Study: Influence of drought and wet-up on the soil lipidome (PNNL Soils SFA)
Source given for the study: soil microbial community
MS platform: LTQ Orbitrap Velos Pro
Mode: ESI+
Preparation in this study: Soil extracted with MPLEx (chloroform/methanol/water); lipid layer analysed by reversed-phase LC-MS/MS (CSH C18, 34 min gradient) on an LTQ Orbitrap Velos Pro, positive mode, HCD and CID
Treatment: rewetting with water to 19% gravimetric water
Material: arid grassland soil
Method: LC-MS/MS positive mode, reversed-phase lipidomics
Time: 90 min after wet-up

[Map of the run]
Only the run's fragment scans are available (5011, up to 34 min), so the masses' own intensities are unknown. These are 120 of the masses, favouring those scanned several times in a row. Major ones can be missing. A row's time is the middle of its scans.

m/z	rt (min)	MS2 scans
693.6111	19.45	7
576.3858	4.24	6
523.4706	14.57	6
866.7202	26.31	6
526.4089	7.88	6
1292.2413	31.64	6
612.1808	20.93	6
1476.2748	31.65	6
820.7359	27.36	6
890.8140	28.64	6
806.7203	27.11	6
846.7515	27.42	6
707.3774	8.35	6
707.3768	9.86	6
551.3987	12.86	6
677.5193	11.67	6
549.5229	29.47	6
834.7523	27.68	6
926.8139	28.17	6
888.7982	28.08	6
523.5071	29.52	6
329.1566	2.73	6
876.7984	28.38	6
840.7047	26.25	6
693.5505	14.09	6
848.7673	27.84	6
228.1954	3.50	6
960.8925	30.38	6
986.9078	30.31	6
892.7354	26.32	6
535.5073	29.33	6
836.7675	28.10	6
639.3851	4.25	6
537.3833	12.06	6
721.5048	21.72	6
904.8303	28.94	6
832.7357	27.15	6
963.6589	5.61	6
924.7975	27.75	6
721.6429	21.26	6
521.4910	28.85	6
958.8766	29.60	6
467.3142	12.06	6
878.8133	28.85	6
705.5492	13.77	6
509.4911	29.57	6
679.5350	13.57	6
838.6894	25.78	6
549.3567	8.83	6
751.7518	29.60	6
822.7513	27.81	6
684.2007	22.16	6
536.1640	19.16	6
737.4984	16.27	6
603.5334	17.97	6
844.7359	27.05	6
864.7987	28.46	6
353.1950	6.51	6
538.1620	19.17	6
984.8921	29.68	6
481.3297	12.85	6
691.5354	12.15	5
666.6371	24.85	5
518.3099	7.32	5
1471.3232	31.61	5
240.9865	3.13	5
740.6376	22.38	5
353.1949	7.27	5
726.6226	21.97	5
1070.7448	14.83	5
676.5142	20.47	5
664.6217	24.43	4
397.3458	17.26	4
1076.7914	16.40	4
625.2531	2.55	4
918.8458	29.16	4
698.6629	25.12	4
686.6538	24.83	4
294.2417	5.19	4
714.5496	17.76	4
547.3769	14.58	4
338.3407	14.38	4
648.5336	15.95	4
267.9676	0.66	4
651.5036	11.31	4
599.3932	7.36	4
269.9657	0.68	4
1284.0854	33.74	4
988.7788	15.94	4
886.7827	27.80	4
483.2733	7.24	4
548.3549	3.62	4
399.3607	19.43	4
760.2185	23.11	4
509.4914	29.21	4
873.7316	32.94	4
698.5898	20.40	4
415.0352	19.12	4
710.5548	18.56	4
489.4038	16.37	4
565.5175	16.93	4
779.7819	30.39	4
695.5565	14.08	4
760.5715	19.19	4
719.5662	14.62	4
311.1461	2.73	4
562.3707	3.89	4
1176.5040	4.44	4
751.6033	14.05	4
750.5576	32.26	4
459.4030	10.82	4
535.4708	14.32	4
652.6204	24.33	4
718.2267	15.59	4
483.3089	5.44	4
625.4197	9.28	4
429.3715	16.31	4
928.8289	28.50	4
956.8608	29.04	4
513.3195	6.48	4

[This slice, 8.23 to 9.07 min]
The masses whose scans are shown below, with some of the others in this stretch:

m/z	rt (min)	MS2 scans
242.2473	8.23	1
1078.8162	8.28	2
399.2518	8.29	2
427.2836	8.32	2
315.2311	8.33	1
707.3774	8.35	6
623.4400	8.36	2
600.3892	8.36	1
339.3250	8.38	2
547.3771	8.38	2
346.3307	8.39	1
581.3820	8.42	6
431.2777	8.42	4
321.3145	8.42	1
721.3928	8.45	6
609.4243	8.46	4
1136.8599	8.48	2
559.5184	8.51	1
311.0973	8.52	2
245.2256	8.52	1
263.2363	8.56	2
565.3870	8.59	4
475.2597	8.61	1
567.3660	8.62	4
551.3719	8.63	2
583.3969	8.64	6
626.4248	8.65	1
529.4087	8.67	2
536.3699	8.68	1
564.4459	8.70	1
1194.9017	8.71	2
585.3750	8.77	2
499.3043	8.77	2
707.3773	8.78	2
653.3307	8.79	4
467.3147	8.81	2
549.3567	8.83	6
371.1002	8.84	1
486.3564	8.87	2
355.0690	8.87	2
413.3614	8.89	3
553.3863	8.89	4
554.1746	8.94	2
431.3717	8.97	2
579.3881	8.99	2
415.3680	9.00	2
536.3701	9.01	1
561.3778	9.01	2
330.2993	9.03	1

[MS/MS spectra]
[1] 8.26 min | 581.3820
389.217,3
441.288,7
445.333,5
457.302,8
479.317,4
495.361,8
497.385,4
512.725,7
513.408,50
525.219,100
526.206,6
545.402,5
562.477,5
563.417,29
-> Ion formula probably C36H53O6+. This scan alone may not settle the call. Much of the strong signal is not assigned to this ion.

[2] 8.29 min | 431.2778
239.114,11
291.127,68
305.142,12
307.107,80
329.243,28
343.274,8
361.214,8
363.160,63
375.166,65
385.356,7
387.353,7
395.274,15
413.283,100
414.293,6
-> Composition C26H39O5+; not identified further. This scan alone may not settle the call. Much of the strong signal is not assigned to this ion.

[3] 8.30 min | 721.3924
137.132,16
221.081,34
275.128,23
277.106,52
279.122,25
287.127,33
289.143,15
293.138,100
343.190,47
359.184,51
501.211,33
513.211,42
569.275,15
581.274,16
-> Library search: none. Candidate ion formulas, none certain: C42H57O10+ 0.83. The first would be C42H56O10 as [M+H]+. If C42H57O10+: peaks explained: 581.274 C33H41O9+, 569.275 C32H41O9+, 513.211 C28H33O9+, 501.211 C27H33O9+, 359.184 C21H27O5+, 343.190 C21H27O4+, 293.138 C16H21O5+, 289.143 C17H21O4+, 287.127 C17H19O4+, 279.122 C15H19O5+, 277.106 C15H17O5+, 275.128 C16H19O4+, 221.081 C12H13O4+, 137.132 C10H17+.

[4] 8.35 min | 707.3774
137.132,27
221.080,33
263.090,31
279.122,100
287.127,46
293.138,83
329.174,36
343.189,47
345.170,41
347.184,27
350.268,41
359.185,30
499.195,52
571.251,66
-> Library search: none. No confident formula. Fragments with one fitting formula: 137.132 C10H17+.

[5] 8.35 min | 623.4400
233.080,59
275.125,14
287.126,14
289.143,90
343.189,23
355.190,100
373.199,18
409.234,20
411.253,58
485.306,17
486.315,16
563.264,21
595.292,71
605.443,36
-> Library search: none. No confident formula.

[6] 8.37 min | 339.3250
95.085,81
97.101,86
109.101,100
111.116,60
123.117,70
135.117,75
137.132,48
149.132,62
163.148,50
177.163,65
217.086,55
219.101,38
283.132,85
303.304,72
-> Ion C22H43O2+, likely [M+H]+ of C22H42O2; structure open.
Fragment ions:
  95.085: C7H11+
  97.101: C7H13+
  109.101: C8H13+
  111.116: C8H15+
  123.117: C9H15+
  135.117: C10H15+
  137.132: C10H17+
  149.132: C11H17+
  163.148: C12H19+
  177.163: C13H21+
  303.304: C22H39+ loss of 2 H2O

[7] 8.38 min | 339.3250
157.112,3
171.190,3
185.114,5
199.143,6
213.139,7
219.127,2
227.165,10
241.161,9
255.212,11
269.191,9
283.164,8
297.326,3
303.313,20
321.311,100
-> Ion formula probably C22H43O2+.

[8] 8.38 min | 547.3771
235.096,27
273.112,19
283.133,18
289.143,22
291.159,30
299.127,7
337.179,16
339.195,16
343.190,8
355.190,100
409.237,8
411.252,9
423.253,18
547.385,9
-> Ion formula probably C36H51O4+. Another ion of the same compound would help confirm this.
Fragment ions:
  235.096: C13H15O4+
  273.112: C16H17O4+
  283.133: C18H19O3+
  289.143: C17H21O4+
  291.159: C17H23O4+
  299.127: C18H19O4+
  337.179: C22H25O3+
  339.195: C22H27O3+
  343.190: C21H27O4+
  355.190: C22H27O4+ loss of C14H24
  409.237: C26H33O4+ loss of C10H18
  411.252: C26H35O4+ loss of C10H16
  423.253: C27H35O4+ loss of C9H16

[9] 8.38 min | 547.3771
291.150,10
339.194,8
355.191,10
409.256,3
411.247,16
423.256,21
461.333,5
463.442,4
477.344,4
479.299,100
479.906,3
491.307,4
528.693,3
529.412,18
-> Ion formula probably C36H51O4+. Another ion of the same compound would help confirm this. Much of the strong signal is not assigned to this ion.

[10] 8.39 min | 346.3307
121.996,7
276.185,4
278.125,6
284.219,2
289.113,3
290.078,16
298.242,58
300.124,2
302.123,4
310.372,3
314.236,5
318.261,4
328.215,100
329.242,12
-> Ion formula probably C20H44NO3+. Much of the strong signal is not assigned to this ion.

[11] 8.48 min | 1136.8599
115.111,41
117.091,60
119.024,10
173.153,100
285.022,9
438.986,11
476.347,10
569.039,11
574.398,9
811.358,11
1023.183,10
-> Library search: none. No confident formula. Fragments with one fitting formula: 173.153 C10H21O2+, 117.091 C6H13O2+, 115.111 C7H15O+.

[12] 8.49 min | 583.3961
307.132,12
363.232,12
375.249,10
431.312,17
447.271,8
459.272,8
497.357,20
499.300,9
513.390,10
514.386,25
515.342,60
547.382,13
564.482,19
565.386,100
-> Composition C36H55O6+; not identified further. This scan alone may not settle the call.

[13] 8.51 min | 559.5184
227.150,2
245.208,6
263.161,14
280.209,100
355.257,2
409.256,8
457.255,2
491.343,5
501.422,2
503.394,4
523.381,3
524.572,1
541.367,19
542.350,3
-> Ion formula probably C36H67N2O2+. Another ion of the same compound would help confirm this. Much of the strong signal is not assigned to this ion.

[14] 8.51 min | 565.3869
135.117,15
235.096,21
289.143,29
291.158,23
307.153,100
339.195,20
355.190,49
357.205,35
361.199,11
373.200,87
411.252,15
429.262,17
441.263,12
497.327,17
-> Ion formula probably C36H53O5+.
Fragment ions:
  135.117: C10H15+
  235.096: C13H15O4+
  289.143: C17H21O4+
  291.158: C17H23O4+
  307.153: C17H23O5+
  339.195: C22H27O3+
  355.190: C22H27O4+
  357.205: C22H29O4+
  361.199: C21H29O5+
  373.200: C22H29O5+ loss of C14H24
  411.252: C26H35O4+ loss of C10H18O
  429.262: C26H37O5+ loss of C10H16
  441.263: C27H37O5+ loss of C9H16
  497.327: C31H45O5+ loss of C5H8

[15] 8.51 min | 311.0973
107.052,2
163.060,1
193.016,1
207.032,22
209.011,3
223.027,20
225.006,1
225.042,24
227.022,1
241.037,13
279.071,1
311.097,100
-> Reads as siloxane background ion.

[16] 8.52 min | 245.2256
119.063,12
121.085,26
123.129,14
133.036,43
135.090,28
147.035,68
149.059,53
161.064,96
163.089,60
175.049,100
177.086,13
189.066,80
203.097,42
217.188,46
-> Composition C18H29+; not identified further. This scan alone may not settle the call. Much of the strong signal is not assigned to this ion.

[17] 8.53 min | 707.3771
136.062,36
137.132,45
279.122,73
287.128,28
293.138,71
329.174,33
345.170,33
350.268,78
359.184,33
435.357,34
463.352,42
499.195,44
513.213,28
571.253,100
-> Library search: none. Candidate ion formulas, none certain: C29H59N2O17+ 0.15. Fragments with one fitting formula: 137.132 C10H17+, 136.062 C5H6N5+.

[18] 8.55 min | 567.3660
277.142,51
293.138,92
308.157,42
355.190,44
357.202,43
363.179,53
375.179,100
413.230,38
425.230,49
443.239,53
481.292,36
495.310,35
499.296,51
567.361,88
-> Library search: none. No confident formula.

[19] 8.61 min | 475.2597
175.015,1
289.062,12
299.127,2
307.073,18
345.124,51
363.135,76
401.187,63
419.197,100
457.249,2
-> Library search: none. Candidate ion formulas, none certain: C27H40O5P+ 0.52. The first would be C27H39O5P as [M+H]+. If C27H40O5P+: fragments: 419.197 C23H32O5P+, 401.187 C23H30O4P+, 363.135 C19H24O5P+, 345.124 C19H22O4P+, 307.073 C15H16O5P+, 289.062 C15H14O4P+. Mass differences fit C4H8 to 419.197.

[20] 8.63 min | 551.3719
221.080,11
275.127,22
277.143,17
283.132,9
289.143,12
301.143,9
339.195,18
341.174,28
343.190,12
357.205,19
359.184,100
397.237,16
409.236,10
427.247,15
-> Ion C35H51O5+, likely [M+H]+ of C35H50O5; structure open.
Fragment ions:
  221.080: C12H13O4+
  275.127: C16H19O4+
  277.143: C16H21O4+
  283.132: C18H19O3+
  289.143: C17H21O4+
  301.143: C18H21O4+
  339.195: C22H27O3+
  341.174: C21H25O4+
  343.190: C21H27O4+
  357.205: C22H29O4+ loss of C13H22O
  359.184: C21H27O5+ loss of C14H24
  397.237: C25H33O4+ loss of C10H18O
  409.236: C26H33O4+ loss of C9H18O
  427.247: C26H35O5+ loss of C9H16

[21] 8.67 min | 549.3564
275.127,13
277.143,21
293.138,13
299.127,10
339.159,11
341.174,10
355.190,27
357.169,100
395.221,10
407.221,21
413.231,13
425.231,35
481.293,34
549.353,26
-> Ion formula probably C36H45N4O+. This scan alone may not settle the call.
Fragment ions:
  339.159: C22H19N4+
  341.174: C22H21N4+
  355.190: C23H23N4+ loss of C13H22O
  357.169: C22H21N4O+ loss of C14H24
  395.221: C26H27N4+ loss of C10H18O
  407.221: C27H27N4+ loss of C9H18O
  413.231: C26H29N4O+ loss of C10H16
  425.231: C27H29N4O+ loss of C9H16
  481.293: C31H37N4O+ loss of C5H8
  549.353: C36H45N4O+ precursor

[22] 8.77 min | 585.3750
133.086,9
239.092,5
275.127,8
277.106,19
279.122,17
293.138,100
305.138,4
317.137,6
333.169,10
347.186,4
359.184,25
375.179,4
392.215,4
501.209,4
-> Ion formula probably C35H53O7+.
Fragment ions:
  239.092: C12H15O5+
  275.127: C16H19O4+
  277.106: C15H17O5+
  279.122: C15H19O5+
  293.138: C16H21O5+
  317.137: C18H21O5+
  333.169: C19H25O5+
  359.184: C21H27O5+
  375.179: C21H27O6+

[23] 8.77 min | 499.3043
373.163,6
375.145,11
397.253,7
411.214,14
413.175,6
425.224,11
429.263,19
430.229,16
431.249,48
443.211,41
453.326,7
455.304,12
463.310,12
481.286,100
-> Ion formula probably C30H43O6+. This scan alone may not settle the call. Much of the strong signal is not assigned to this ion.

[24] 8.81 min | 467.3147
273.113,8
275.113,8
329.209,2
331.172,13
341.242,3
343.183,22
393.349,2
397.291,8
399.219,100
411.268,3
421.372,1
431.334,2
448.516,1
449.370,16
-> Composition C30H43O4+; not identified further. This scan alone may not settle the call. Much of the strong signal is not assigned to this ion.

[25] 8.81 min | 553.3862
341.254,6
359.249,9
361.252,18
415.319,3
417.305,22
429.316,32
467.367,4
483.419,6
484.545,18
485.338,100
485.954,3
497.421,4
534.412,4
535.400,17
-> Composition C35H53O5+; not identified further. This scan alone may not settle the call.

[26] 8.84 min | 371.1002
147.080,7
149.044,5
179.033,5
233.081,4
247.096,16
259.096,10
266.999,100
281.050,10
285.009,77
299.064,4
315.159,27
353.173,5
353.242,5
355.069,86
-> Reads as siloxane background ion.

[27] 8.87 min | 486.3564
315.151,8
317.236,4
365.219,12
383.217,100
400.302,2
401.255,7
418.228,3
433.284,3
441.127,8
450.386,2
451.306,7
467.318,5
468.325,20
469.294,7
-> Ion formula probably C30H48NO4+. This scan alone may not settle the call. Much of the strong signal is not assigned to this ion.

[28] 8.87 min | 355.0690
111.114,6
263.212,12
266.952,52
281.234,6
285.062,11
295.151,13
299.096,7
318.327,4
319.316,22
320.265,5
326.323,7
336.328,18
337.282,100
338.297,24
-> Reads as siloxane background ion. This scan alone may not settle the call.

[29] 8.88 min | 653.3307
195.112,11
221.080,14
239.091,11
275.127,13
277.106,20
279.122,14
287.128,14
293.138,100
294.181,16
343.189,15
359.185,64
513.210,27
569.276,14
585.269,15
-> Ion formula probably C33H50N4NaO6S+. This scan alone may not settle the call.
Possible structures for C33H50N4O6S [M+Na]+ (probability):
  25% Remikiren, CC(C)(C)S(=O)(=O)CC(Cc1ccccc1)C(=O)NC(Cc1cnc[nH]1)C(=O)NC(CC1CCCCC1)C(O)C(O)C1CC1
  75% other
Fragment ions:
  195.112: C10H15N2O2+
  221.080: C12H13O4+
  239.091: C12H15O5+
  294.181: C15H24N3O3+
  585.269: C28H42N4NaO6S+ loss of C5H8

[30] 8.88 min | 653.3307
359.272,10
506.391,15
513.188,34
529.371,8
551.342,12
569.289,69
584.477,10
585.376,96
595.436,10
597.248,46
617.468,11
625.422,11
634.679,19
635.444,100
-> Ion formula probably C33H50N4NaO6S+. This scan alone may not settle the call. Much of the strong signal is not assigned to this ion.

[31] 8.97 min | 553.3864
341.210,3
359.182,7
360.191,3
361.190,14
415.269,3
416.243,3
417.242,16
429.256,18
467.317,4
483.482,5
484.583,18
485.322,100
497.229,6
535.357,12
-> Composition C35H53O5+; not identified further. This scan alone may not settle the call.

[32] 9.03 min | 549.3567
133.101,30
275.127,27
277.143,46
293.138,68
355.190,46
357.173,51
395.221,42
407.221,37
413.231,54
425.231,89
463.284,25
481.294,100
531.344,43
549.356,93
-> Ion formula probably C36H45N4O+. This scan alone may not settle the call.
Fragment ions:
  133.101: C10H13+
  275.127: C17H15N4+
  293.138: C17H17N4O+
  355.190: C23H23N4+ loss of C13H22O
  395.221: C26H27N4+ loss of C10H18O
  407.221: C27H27N4+ loss of C9H18O
  413.231: C26H29N4O+ loss of C10H16
  425.231: C27H29N4O+ loss of C9H16
  463.284: C31H35N4+ loss of C5H10O
  481.294: C31H37N4O+ loss of C5H8
  549.356: C36H45N4O+ precursor

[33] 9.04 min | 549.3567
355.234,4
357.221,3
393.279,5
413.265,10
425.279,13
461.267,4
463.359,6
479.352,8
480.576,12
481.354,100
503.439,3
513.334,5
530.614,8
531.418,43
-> Ion formula probably C36H45N4O+. This scan alone may not settle the call.

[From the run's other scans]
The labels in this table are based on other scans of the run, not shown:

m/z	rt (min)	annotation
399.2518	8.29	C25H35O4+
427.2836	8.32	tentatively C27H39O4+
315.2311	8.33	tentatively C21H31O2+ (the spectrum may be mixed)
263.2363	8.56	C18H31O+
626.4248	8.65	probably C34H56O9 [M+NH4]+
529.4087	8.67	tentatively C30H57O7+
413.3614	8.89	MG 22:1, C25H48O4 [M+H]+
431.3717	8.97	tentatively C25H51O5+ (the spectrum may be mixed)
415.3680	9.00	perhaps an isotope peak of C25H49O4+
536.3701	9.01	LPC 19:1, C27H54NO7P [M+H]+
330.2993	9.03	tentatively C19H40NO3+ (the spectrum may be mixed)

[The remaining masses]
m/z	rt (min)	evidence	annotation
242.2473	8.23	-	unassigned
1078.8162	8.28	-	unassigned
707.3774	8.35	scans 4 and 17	unassigned
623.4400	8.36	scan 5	unassigned
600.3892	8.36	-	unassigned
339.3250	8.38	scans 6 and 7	probably C22H42O2 [M+H]+
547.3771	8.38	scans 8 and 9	tentatively C36H51O4+
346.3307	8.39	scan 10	tentatively C20H44NO3+ (the spectrum may be mixed)
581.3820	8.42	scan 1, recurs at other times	tentatively C36H53O6+ (the spectrum may be mixed) (perhaps background, or a peak's tail)
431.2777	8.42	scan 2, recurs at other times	probably C26H39O5+ (the spectrum may be mixed) (perhaps background, or a peak's tail)
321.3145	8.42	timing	probably [M+H-H2O]+ of the molecule that gives 339.3250 (C22H42O2)
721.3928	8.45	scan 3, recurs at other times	unassigned (perhaps background, or a peak's tail)
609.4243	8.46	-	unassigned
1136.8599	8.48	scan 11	unassigned
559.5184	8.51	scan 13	tentatively C36H67N2O2+ (the spectrum may be mixed)
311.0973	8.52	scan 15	probably a siloxane background ion
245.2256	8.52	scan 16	probably C18H29+ (the spectrum may be mixed)
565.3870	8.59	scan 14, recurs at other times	tentatively C36H53O5+ (perhaps background, or a peak's tail)
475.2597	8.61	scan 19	unassigned
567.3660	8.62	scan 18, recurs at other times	unassigned (perhaps background, or a peak's tail)
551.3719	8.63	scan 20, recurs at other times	probably C35H50O5 [M+H]+ (perhaps background, or a peak's tail)
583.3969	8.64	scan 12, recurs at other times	probably C36H55O6+ (perhaps background, or a peak's tail)
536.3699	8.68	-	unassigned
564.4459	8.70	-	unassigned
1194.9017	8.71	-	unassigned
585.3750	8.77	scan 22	tentatively C35H53O7+
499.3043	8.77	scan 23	tentatively C30H43O6+ (the spectrum may be mixed)
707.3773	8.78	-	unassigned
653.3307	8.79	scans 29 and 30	tentatively C33H50N4NaO6S+
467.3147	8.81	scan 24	probably C30H43O4+ (the spectrum may be mixed)
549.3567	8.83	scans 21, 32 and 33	tentatively C36H45N4O+
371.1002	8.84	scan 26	probably a siloxane background ion
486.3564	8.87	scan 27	tentatively C30H48NO4+ (the spectrum may be mixed)
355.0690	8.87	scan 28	probably a siloxane background ion
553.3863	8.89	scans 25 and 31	probably C35H53O5+
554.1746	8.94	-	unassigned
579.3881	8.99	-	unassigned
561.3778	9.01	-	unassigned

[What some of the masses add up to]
- At 8.38 min, 2 masses probably come from one molecule, C22H42O2: 339.3250 [M+H]+ and 321.3145 [M+H-H2O]+.